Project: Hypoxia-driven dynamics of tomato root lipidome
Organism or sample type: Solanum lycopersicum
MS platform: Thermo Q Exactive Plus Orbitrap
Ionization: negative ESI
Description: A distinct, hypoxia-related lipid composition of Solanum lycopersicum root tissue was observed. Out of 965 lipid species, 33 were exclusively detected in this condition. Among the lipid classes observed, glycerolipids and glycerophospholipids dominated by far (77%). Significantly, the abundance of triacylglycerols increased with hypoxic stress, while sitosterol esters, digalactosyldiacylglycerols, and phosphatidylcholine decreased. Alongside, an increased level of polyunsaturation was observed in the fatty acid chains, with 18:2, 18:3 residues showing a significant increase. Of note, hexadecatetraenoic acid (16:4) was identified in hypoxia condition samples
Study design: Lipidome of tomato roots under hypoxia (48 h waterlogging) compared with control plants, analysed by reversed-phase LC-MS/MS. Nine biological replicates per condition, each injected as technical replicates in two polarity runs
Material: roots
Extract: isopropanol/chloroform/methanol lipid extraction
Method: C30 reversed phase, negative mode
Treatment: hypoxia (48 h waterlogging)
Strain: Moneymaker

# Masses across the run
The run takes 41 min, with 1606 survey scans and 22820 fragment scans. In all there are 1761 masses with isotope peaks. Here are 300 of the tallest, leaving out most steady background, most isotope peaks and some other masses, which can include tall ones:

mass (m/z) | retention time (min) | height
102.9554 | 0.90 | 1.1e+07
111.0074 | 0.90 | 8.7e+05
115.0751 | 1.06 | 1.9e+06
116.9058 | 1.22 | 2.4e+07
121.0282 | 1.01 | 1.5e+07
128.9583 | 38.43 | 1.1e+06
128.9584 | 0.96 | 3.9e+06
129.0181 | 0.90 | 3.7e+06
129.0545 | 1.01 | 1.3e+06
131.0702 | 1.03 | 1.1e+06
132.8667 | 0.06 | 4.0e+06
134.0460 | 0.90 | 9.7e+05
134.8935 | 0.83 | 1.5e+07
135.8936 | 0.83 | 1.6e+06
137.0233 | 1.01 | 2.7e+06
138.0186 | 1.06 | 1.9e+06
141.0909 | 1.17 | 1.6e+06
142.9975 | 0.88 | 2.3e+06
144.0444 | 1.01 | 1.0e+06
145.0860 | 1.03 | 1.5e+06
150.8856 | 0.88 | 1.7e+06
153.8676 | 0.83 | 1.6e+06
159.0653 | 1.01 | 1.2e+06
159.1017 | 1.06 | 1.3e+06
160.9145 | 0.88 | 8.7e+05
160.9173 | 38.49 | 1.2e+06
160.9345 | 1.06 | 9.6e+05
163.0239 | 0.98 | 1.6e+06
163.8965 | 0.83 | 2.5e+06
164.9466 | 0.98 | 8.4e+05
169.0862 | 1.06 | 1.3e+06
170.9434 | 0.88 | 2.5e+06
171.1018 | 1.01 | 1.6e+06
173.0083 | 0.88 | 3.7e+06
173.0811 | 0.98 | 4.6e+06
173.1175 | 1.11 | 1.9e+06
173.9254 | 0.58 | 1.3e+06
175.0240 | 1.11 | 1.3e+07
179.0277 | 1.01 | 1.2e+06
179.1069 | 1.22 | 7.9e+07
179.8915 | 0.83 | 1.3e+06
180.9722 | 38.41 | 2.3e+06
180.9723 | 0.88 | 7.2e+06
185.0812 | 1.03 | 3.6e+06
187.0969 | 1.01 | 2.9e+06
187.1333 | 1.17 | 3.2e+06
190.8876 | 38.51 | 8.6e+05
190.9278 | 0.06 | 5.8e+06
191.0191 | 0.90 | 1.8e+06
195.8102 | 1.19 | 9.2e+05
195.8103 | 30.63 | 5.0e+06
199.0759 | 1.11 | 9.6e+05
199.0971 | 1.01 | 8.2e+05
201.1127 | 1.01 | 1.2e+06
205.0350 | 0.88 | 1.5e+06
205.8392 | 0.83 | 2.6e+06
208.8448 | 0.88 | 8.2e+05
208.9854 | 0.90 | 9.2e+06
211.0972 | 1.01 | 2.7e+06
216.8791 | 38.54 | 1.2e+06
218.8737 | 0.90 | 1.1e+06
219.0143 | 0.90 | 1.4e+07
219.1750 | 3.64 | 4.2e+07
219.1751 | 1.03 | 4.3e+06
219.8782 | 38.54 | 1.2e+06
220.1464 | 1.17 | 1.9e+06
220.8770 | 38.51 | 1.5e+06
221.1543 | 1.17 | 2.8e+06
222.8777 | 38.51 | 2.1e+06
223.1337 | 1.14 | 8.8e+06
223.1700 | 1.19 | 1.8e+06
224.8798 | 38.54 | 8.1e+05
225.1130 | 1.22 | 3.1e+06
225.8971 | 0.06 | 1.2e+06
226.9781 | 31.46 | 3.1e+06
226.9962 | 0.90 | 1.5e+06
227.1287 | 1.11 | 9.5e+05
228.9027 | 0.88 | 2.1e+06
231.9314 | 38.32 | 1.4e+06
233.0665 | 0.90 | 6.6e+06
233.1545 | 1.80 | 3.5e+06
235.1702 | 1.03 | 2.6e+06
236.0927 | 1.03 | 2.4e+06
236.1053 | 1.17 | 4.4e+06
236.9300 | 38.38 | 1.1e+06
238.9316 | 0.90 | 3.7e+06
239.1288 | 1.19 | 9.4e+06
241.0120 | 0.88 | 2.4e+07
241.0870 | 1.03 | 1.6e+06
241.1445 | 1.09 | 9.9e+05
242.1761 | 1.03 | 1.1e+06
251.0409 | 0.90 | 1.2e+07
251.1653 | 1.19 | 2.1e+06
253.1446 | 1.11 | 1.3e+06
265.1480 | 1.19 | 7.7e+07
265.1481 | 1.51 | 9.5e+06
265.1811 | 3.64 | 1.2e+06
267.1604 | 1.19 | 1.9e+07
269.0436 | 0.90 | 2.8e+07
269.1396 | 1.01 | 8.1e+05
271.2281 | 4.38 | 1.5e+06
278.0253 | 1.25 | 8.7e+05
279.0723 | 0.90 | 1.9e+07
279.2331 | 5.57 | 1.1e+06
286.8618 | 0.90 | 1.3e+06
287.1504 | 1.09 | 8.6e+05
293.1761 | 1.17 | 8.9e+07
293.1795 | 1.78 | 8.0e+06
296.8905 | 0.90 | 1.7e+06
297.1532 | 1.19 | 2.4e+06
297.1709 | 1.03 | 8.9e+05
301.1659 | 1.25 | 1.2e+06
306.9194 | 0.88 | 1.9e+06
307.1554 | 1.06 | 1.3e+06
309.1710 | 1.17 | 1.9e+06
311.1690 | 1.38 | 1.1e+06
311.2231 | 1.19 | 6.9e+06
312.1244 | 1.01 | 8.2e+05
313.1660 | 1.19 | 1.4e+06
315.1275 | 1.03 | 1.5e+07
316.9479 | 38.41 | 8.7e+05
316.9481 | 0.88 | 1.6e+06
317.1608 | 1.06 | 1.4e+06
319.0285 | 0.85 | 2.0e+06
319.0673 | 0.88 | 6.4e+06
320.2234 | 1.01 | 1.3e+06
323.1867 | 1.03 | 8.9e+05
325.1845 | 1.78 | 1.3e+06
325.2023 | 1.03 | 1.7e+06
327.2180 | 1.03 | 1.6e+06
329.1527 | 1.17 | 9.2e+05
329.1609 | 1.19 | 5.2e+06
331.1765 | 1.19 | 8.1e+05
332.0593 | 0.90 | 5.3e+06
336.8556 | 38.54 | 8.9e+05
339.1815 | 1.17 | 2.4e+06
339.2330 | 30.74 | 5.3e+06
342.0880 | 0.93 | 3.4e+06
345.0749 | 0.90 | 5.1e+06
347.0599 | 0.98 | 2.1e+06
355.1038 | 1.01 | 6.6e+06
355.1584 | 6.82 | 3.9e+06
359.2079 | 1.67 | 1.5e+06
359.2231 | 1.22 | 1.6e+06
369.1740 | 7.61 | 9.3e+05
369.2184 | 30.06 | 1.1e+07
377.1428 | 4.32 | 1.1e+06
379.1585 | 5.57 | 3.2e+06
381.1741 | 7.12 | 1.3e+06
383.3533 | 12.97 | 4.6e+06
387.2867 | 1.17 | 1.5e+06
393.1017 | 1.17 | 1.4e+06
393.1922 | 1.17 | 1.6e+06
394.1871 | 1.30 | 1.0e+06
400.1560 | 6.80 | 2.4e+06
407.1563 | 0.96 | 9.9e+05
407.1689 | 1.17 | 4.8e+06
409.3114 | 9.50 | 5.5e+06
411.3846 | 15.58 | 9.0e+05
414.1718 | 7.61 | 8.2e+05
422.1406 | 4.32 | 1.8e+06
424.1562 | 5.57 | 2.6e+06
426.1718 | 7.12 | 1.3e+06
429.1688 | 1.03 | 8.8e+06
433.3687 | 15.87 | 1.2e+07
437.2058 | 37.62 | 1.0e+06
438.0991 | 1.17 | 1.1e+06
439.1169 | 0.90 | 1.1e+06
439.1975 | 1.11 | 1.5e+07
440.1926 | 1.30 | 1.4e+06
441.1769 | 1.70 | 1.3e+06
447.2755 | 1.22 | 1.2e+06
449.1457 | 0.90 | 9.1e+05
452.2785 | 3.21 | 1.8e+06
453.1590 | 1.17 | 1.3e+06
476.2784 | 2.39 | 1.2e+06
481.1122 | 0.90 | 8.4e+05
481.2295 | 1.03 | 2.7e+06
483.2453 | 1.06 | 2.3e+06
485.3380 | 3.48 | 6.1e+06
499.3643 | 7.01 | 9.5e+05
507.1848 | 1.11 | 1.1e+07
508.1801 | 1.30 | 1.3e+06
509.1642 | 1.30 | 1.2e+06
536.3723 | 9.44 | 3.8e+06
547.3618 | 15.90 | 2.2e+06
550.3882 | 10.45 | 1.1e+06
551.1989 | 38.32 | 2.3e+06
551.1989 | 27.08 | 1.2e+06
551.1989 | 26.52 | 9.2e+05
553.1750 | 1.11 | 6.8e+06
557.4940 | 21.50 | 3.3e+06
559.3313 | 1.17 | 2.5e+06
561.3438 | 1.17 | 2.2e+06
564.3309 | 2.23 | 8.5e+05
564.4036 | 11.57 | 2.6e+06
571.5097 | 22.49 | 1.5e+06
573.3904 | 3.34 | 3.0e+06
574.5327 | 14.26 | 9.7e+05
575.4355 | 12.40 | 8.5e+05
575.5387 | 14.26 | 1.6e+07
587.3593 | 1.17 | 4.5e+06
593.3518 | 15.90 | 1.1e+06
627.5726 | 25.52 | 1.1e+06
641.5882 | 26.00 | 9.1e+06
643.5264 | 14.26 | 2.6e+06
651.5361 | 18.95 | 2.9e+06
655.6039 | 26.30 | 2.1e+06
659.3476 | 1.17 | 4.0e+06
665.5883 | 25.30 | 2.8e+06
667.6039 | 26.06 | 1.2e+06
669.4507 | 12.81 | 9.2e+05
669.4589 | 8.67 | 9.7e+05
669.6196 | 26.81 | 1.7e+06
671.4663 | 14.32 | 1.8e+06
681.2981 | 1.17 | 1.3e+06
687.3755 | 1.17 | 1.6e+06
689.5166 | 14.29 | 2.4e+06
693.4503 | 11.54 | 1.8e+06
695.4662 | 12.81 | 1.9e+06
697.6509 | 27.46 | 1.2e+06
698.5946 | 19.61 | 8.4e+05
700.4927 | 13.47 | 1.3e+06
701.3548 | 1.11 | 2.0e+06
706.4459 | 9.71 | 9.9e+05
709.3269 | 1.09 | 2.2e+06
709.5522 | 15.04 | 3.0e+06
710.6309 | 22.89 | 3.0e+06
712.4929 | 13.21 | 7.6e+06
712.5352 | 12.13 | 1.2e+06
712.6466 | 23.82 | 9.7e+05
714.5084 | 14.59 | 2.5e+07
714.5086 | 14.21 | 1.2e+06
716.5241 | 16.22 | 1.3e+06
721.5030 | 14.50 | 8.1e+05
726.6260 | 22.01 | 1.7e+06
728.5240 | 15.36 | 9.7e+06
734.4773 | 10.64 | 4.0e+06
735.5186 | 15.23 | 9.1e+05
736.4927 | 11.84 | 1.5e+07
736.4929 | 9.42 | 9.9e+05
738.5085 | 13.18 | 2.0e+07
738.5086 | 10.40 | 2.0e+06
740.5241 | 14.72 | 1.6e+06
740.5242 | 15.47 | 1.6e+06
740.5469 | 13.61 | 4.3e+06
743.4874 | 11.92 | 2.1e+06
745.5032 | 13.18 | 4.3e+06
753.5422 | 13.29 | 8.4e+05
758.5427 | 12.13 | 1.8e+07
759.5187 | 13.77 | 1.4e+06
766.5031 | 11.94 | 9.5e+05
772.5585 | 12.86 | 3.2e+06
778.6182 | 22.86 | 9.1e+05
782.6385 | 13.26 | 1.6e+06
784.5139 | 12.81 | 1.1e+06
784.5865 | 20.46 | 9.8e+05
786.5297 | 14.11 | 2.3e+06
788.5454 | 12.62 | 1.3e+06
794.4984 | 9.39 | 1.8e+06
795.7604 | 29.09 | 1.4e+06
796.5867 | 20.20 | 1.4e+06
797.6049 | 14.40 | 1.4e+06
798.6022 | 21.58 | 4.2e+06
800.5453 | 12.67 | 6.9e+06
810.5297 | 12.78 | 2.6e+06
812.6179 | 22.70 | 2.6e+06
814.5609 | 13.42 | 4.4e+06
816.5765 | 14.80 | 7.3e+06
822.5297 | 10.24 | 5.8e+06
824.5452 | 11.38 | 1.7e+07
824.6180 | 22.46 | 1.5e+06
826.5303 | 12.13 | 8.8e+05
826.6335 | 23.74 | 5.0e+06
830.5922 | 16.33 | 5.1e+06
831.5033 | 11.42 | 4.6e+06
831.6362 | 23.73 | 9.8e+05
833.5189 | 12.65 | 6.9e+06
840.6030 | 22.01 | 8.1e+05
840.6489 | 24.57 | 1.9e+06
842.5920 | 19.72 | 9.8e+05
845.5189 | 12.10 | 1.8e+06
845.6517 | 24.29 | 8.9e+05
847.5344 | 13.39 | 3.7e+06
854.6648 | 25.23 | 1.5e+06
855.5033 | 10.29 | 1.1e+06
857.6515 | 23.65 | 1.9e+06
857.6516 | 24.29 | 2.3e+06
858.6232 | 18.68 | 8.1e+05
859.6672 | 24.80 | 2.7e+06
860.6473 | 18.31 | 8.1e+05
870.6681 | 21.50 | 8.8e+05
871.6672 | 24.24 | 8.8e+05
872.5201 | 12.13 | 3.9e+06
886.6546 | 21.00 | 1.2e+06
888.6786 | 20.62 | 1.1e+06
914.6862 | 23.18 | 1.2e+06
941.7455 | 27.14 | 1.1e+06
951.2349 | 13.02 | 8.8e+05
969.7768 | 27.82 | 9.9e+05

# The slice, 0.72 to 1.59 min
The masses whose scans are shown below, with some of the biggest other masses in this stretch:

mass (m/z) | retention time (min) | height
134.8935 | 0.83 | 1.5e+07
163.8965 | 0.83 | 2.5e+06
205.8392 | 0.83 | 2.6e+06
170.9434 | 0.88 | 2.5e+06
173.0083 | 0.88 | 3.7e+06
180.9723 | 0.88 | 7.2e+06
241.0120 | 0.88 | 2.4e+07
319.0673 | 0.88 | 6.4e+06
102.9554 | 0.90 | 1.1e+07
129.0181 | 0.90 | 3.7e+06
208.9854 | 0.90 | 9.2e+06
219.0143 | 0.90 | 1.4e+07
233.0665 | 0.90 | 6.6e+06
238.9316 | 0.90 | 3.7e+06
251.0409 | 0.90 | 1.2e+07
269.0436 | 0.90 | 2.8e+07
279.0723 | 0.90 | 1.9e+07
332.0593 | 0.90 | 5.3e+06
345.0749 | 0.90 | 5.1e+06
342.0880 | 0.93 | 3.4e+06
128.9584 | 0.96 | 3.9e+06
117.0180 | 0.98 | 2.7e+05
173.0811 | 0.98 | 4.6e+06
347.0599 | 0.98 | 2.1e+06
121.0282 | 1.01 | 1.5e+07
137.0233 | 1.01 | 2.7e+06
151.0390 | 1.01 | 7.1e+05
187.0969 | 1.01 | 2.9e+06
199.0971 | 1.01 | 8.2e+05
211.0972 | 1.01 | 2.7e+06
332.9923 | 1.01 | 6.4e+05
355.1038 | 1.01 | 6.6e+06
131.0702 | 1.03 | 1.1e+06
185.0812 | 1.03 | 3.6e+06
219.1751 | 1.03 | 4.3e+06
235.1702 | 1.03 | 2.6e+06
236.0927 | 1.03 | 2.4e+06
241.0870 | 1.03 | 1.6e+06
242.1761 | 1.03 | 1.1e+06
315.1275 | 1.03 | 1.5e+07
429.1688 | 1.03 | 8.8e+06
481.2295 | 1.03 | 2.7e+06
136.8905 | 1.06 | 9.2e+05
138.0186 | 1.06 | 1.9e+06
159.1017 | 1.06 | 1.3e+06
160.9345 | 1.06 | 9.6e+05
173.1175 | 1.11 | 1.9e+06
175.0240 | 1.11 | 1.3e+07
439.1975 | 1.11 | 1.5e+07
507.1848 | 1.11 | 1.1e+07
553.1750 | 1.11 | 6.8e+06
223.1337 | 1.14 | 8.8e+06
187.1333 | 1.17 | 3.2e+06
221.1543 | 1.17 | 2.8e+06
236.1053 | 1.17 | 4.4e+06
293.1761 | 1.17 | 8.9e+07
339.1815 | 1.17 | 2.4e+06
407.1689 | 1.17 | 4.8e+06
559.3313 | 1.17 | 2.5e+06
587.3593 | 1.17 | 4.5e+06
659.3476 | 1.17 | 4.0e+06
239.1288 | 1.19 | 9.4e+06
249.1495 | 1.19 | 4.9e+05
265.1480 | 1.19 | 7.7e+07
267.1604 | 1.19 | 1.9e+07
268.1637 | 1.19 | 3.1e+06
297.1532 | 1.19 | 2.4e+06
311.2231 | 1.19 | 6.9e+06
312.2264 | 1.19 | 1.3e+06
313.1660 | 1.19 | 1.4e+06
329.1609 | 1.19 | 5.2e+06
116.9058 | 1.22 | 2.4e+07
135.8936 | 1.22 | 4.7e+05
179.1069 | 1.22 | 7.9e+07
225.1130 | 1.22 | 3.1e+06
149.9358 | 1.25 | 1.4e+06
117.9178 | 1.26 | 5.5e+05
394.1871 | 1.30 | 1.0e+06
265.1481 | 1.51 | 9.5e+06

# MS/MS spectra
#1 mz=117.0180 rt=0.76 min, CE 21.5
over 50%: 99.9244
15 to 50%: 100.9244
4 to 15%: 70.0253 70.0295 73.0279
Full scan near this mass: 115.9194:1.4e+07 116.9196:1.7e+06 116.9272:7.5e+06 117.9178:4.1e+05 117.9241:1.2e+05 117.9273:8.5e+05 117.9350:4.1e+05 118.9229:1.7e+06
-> Reads as inorganic or metal-containing ion. Confidence 0.80. The spectrum may be mixed.

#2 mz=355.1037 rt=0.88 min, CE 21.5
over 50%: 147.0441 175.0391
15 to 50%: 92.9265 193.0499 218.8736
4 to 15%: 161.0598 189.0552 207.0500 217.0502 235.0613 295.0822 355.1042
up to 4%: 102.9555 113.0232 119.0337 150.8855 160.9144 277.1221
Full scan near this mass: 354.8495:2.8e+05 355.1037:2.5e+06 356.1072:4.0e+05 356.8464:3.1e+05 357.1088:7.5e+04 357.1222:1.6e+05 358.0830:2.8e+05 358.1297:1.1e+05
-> Composition C16H19O9-; not identified further. A better scan would help confirm this.

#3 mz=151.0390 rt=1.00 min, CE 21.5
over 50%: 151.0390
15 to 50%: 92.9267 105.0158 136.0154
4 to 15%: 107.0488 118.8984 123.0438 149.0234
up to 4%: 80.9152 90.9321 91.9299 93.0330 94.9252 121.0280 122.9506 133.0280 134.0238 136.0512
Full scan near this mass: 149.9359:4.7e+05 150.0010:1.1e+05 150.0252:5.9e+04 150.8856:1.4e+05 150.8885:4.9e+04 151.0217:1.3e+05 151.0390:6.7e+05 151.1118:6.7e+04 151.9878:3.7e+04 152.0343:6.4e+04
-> Mass differences fit CO to 123.0438, CO2 to 107.0488. Formula: undetermined. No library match.

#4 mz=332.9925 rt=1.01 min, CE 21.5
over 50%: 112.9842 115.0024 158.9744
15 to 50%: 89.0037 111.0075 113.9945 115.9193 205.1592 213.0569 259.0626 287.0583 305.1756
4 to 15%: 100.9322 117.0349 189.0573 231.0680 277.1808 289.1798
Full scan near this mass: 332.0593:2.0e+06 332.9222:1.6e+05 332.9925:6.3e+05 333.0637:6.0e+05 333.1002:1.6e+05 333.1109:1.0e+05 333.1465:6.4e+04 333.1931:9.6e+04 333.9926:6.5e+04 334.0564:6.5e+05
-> Reads as inorganic or metal-containing ion. A better scan would help confirm this. Confidence 0.78. The spectrum may be mixed.

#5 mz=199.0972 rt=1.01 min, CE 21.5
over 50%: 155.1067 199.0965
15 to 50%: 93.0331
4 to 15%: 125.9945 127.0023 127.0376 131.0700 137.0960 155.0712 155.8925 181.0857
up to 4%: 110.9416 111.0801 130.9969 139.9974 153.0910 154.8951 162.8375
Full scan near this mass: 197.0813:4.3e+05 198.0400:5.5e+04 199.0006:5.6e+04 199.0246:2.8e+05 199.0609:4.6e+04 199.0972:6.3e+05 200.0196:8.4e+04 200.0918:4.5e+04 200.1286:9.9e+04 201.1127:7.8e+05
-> Composition C10H15O4-; not identified further. A better scan would help confirm this.

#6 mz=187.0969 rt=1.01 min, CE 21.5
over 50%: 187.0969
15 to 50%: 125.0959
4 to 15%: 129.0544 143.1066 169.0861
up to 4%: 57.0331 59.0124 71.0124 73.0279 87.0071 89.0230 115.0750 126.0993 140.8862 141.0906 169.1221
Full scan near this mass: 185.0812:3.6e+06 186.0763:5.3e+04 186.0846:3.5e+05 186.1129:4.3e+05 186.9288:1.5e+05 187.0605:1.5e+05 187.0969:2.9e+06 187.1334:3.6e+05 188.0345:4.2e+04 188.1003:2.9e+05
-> Ion C9H15O4-, likely [M-H]- of C9H16O4; structure open.

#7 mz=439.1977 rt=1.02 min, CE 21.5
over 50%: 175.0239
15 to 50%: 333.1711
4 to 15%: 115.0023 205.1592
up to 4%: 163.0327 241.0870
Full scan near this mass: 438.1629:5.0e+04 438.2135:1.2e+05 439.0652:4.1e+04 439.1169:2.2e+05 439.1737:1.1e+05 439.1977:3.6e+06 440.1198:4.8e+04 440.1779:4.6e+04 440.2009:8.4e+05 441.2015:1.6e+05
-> Tentative formulas, best first: C23H27N4O5-, score 0.11. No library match.

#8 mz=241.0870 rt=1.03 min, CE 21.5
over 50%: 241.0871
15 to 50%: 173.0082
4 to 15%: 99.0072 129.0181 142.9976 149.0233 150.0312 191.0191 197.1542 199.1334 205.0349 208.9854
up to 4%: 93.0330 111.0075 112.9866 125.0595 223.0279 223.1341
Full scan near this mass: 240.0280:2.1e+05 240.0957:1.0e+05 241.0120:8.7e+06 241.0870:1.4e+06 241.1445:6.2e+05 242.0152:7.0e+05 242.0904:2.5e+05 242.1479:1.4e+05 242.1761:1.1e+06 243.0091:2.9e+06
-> Composition C15H13O3-; not identified further. May be an in-source fragment. The spectrum may be mixed.

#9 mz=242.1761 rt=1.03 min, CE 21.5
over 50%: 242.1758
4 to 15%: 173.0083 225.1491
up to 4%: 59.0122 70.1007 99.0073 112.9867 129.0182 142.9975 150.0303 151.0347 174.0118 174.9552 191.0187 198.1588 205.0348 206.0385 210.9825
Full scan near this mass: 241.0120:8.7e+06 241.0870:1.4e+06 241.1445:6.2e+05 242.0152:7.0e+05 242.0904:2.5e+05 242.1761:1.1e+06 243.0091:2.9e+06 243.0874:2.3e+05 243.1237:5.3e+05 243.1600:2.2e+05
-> Best ion formula, uncertain: C13H24NO3-. A better scan would help confirm this. The spectrum may be mixed.

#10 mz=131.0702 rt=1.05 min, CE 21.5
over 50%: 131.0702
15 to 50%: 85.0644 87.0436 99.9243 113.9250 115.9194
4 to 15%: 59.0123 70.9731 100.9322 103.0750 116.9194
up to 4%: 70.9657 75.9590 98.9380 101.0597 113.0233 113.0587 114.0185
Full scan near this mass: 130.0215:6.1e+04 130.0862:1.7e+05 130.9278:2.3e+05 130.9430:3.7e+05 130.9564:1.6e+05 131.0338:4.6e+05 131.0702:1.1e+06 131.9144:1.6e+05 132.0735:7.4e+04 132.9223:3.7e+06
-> Mass differences fit CH2O2 to 85.0644. Formula: undetermined. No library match. The spectrum may be mixed.

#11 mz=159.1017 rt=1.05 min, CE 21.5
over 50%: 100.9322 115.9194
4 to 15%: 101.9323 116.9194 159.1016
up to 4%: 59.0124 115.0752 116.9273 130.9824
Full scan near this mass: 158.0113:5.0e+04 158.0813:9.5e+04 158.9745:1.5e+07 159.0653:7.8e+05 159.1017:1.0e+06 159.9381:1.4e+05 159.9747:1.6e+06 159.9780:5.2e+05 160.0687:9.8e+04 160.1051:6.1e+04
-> Reads as inorganic or metal-containing ion. Confidence 0.80. The spectrum may be mixed.

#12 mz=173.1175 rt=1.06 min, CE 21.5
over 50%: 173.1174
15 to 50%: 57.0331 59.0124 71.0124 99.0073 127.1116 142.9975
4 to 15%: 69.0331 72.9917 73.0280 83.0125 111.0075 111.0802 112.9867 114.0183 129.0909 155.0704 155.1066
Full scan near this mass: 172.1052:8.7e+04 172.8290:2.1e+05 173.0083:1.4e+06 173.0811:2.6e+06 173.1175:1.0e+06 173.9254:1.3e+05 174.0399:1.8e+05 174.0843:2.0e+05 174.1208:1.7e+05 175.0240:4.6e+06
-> Mass differences fit CH2O2 to 127.1116. Formula: undetermined. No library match. The spectrum may be mixed.

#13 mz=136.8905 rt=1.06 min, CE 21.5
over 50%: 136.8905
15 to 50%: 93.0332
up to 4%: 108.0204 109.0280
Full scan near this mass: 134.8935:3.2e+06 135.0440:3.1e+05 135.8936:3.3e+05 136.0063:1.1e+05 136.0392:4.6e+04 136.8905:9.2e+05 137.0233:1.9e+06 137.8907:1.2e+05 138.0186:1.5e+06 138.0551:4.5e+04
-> Reads as inorganic or metal-containing ion. A better scan would help confirm this. Confidence 0.78. The spectrum may be mixed.

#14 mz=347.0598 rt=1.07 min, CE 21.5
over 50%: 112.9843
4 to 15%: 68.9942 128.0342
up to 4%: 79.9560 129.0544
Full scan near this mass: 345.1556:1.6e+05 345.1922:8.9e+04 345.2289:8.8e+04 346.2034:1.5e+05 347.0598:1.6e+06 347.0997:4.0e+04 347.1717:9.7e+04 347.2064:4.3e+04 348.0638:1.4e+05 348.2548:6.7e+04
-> Best ion formula, uncertain: C11H14F3O9-. Another ion of the same compound would help confirm this.

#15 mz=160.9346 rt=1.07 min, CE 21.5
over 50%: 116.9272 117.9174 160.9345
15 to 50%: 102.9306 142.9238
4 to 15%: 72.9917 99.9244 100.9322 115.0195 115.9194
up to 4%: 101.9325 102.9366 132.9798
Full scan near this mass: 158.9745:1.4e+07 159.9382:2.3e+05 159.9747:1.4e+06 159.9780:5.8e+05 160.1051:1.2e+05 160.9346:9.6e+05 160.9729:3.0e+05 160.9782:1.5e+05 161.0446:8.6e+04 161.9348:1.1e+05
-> Reads as inorganic or metal-containing ion. Confidence 0.80.

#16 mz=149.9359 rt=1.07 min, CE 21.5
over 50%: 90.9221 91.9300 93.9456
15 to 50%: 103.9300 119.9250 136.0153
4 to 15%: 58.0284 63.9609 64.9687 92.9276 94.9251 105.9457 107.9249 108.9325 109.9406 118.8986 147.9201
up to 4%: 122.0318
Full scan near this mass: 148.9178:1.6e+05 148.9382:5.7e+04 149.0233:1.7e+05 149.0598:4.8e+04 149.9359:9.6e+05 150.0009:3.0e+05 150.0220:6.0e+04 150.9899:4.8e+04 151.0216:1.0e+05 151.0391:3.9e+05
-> Reads as inorganic or metal-containing ion. Confidence 0.80.

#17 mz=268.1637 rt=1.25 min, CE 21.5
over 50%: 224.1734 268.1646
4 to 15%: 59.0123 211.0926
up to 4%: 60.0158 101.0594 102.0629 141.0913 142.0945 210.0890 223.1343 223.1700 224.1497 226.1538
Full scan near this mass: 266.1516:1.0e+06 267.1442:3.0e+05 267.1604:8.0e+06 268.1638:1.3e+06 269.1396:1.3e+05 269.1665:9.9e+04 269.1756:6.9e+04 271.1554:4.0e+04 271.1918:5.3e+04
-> Composition C15H23O4-; not identified further. The selected precursor is its M+1 isotope peak.

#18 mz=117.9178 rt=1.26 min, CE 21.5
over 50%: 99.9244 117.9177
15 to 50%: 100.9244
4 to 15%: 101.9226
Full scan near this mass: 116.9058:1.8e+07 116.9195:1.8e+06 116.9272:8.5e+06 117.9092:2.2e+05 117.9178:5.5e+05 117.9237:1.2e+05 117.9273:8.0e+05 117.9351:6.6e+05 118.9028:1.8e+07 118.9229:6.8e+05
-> Reads as inorganic or metal-containing ion. A better scan would help confirm this. Confidence 0.78. The spectrum may be mixed.

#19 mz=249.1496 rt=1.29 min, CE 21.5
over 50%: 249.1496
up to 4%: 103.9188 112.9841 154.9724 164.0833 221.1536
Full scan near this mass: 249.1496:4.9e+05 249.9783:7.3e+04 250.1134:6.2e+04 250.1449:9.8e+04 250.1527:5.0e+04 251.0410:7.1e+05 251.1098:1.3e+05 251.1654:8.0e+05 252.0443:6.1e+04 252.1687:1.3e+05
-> Best ion formula, uncertain: C15H21O3-.

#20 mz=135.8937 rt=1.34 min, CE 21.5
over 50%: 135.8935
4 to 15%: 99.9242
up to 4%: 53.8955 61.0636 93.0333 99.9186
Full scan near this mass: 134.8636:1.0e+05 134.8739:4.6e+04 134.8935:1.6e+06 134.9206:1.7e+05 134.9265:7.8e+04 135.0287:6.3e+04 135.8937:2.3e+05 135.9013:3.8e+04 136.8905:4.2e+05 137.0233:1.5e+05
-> Reads as inorganic or metal-containing ion. Confidence 0.65.

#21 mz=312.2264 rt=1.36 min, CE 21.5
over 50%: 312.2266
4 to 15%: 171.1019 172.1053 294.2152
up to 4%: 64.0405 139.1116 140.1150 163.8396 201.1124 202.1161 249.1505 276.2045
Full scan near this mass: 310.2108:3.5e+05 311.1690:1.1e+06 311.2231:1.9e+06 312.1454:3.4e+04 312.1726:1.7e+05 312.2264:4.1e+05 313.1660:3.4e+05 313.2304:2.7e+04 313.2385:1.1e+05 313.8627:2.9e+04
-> Composition C18H31O4-; not identified further. The selected precursor is its M+1 isotope peak.

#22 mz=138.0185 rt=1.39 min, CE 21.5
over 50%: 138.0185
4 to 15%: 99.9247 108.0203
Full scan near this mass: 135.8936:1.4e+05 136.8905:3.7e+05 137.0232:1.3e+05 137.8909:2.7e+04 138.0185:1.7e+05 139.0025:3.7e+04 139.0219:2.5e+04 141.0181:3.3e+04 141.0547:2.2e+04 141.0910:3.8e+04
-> Reads as inorganic or metal-containing ion. A better scan would help confirm this. Confidence 0.78.

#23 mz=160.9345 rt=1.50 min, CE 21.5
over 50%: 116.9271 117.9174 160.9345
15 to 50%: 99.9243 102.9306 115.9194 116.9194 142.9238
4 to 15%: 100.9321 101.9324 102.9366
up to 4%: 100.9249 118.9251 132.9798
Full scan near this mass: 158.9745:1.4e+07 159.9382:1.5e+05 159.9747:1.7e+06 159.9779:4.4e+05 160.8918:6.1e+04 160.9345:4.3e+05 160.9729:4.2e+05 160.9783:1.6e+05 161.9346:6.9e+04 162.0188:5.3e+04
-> Reads as inorganic or metal-containing ion. Confidence 0.80. The spectrum may be mixed.

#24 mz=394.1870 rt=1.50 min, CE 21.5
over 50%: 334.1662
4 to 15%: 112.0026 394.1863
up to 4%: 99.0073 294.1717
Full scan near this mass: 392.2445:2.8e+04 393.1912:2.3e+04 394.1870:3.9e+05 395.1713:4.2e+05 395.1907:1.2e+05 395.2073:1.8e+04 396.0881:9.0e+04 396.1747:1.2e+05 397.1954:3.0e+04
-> Best ion formula, uncertain: C20H28NO7-. Confidence 0.78.
Fragment ions: 334.1662: C18H24NO5- loss of C2H4O2; 394.1863: C20H28NO7- precursor

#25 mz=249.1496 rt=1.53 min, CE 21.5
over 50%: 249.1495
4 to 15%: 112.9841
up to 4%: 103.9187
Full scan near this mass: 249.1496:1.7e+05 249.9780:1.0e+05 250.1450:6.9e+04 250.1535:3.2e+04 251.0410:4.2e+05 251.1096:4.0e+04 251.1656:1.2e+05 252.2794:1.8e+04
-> Best ion formula, uncertain: C15H21O3-. A better scan would help confirm this.

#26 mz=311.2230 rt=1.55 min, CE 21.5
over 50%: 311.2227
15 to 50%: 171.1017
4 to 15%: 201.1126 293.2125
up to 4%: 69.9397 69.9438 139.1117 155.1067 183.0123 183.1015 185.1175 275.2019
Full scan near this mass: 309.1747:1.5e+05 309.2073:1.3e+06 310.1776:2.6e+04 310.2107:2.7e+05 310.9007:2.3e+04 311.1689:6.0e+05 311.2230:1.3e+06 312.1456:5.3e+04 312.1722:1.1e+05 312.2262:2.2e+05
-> Ion C18H31O4-, likely [M-H]- of C18H32O4; structure open. A better scan would help confirm this. Confidence 0.92.
Fragment ions: 171.1017: C9H15O3-; 185.1175: C10H17O3-; 201.1126: C10H17O4-; 275.2019: C18H27O2- loss of 2 H2O; 293.2125: C18H29O3- loss of H2O; 311.2227: C18H31O4- precursor

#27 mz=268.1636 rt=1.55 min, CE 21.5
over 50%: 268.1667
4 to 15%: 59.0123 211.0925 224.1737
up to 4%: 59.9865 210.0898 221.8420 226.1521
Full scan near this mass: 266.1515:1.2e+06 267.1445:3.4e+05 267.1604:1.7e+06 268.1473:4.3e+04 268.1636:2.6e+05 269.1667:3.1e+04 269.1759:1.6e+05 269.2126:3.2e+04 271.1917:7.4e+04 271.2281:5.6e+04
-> Composition C15H23O4-; not identified further. The selected precursor is its M+1 isotope peak.

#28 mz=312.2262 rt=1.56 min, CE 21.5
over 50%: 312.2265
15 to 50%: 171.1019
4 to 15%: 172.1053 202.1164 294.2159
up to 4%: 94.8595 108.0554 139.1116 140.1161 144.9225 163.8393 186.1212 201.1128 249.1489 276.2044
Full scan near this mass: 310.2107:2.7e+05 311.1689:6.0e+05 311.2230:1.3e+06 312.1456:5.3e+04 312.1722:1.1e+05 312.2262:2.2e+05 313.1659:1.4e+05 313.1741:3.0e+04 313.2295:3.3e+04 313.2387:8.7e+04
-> Composition C18H31O4-; not identified further. The selected precursor is its M+1 isotope peak.

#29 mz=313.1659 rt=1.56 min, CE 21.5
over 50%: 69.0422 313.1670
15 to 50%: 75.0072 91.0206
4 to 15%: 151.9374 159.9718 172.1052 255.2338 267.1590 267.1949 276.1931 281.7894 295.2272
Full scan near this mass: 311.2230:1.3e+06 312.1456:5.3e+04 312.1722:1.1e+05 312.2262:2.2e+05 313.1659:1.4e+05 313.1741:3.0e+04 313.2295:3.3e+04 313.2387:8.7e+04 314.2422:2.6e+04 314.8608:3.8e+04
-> Best ion formula, uncertain: C16H25O6-. The spectrum may be mixed.

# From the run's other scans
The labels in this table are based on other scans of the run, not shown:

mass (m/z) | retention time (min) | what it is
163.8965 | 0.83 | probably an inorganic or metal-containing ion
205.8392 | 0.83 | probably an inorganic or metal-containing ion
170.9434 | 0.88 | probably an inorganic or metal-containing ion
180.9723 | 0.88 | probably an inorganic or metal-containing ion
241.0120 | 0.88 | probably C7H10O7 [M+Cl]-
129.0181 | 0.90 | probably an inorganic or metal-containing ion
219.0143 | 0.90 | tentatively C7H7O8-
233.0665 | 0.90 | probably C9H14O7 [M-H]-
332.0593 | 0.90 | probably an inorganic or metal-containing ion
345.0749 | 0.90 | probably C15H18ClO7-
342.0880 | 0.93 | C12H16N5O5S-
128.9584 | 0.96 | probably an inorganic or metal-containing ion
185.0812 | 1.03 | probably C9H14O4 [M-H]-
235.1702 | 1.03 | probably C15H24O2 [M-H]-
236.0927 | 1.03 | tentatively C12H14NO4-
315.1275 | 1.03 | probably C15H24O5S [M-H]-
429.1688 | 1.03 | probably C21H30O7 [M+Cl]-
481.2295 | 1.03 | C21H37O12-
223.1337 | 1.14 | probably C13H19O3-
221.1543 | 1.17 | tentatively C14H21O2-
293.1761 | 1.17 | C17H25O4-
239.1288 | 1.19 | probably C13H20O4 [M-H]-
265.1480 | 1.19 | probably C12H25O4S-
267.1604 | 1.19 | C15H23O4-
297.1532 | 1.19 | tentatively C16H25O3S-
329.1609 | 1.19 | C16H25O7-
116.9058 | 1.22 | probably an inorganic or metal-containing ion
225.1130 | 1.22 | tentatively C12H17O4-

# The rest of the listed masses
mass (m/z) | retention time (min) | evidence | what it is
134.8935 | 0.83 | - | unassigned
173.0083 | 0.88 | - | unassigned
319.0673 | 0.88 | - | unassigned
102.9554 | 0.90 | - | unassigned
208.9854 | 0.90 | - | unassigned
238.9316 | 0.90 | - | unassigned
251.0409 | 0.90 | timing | probably [M+HCOO]- of the molecule that gives 241.0120 (C7H10O7)
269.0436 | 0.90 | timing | probably [M+Cl]- of the molecule that gives 233.0665 (C9H14O7)
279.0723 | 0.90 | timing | probably [M+HCOO]- of the molecule that gives 233.0665 (C9H14O7)
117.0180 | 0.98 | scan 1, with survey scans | probably an isotope peak of 115.0195
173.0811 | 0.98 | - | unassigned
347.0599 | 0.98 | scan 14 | tentatively C11H14F3O9-
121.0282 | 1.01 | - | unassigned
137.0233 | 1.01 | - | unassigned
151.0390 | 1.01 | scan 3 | unassigned
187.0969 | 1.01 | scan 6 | probably C9H16O4 [M-H]-
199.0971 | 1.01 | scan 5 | probably C10H15O4-
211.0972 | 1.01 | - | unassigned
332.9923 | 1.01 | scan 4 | probably an inorganic or metal-containing ion
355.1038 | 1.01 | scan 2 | probably C16H19O9-
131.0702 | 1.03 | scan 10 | unassigned
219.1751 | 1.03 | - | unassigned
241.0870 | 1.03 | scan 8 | probably C15H13O3- (the spectrum may be mixed)
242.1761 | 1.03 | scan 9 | tentatively C13H24NO3- (the spectrum may be mixed)
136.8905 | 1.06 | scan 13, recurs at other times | probably an inorganic or metal-containing ion (perhaps background, or a peak's tail)
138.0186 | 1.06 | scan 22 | probably an inorganic or metal-containing ion
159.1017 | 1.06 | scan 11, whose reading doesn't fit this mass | unassigned
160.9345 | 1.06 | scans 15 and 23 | probably an inorganic or metal-containing ion
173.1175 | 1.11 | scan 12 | unassigned
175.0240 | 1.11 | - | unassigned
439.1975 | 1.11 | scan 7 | unassigned
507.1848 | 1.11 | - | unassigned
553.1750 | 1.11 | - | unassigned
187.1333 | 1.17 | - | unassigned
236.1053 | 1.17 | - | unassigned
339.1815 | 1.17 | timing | probably [M+HCOO]- of the molecule that gives 293.1761 (C17H26O4)
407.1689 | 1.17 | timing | probably [M+CF3COO]- of the molecule that gives 293.1761 (C17H26O4)
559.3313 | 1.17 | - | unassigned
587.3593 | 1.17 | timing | probably [2M-H]- of the molecule that gives 293.1761 (C17H26O4)
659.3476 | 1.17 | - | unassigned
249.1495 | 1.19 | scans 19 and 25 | tentatively C15H21O3-
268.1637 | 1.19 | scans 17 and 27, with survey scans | probably an isotope peak of 267.1604
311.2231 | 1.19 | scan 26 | probably C18H32O4 [M-H]-
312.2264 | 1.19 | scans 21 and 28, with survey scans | probably an isotope peak of 311.2231
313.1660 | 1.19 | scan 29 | tentatively C16H25O6- (the spectrum may be mixed)
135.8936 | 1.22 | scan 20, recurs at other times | probably an inorganic or metal-containing ion (perhaps background, or a peak's tail)
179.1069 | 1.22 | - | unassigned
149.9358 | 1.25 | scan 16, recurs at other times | probably an inorganic or metal-containing ion (perhaps background, or a peak's tail)
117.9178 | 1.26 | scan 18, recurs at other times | probably an inorganic or metal-containing ion (perhaps background, or a peak's tail)
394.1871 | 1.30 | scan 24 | tentatively C20H28NO7-
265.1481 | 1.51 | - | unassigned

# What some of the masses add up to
- At 0.88 min, 2 masses probably come from one molecule, C7H10O7: 241.0120 [M+Cl]- and 251.0409 [M+HCOO]-.
- At 0.90 min, 3 masses probably come from one molecule, C9H14O7: 233.0665 [M-H]-, 279.0723 [M+HCOO]- and 269.0436 [M+Cl]-.
- At 1.17 min, 4 masses probably come from one molecule, C17H26O4: 293.1761 [M-H]-, 339.1815 [M+HCOO]-, 407.1689 [M+CF3COO]- and 587.3593 [2M-H]-.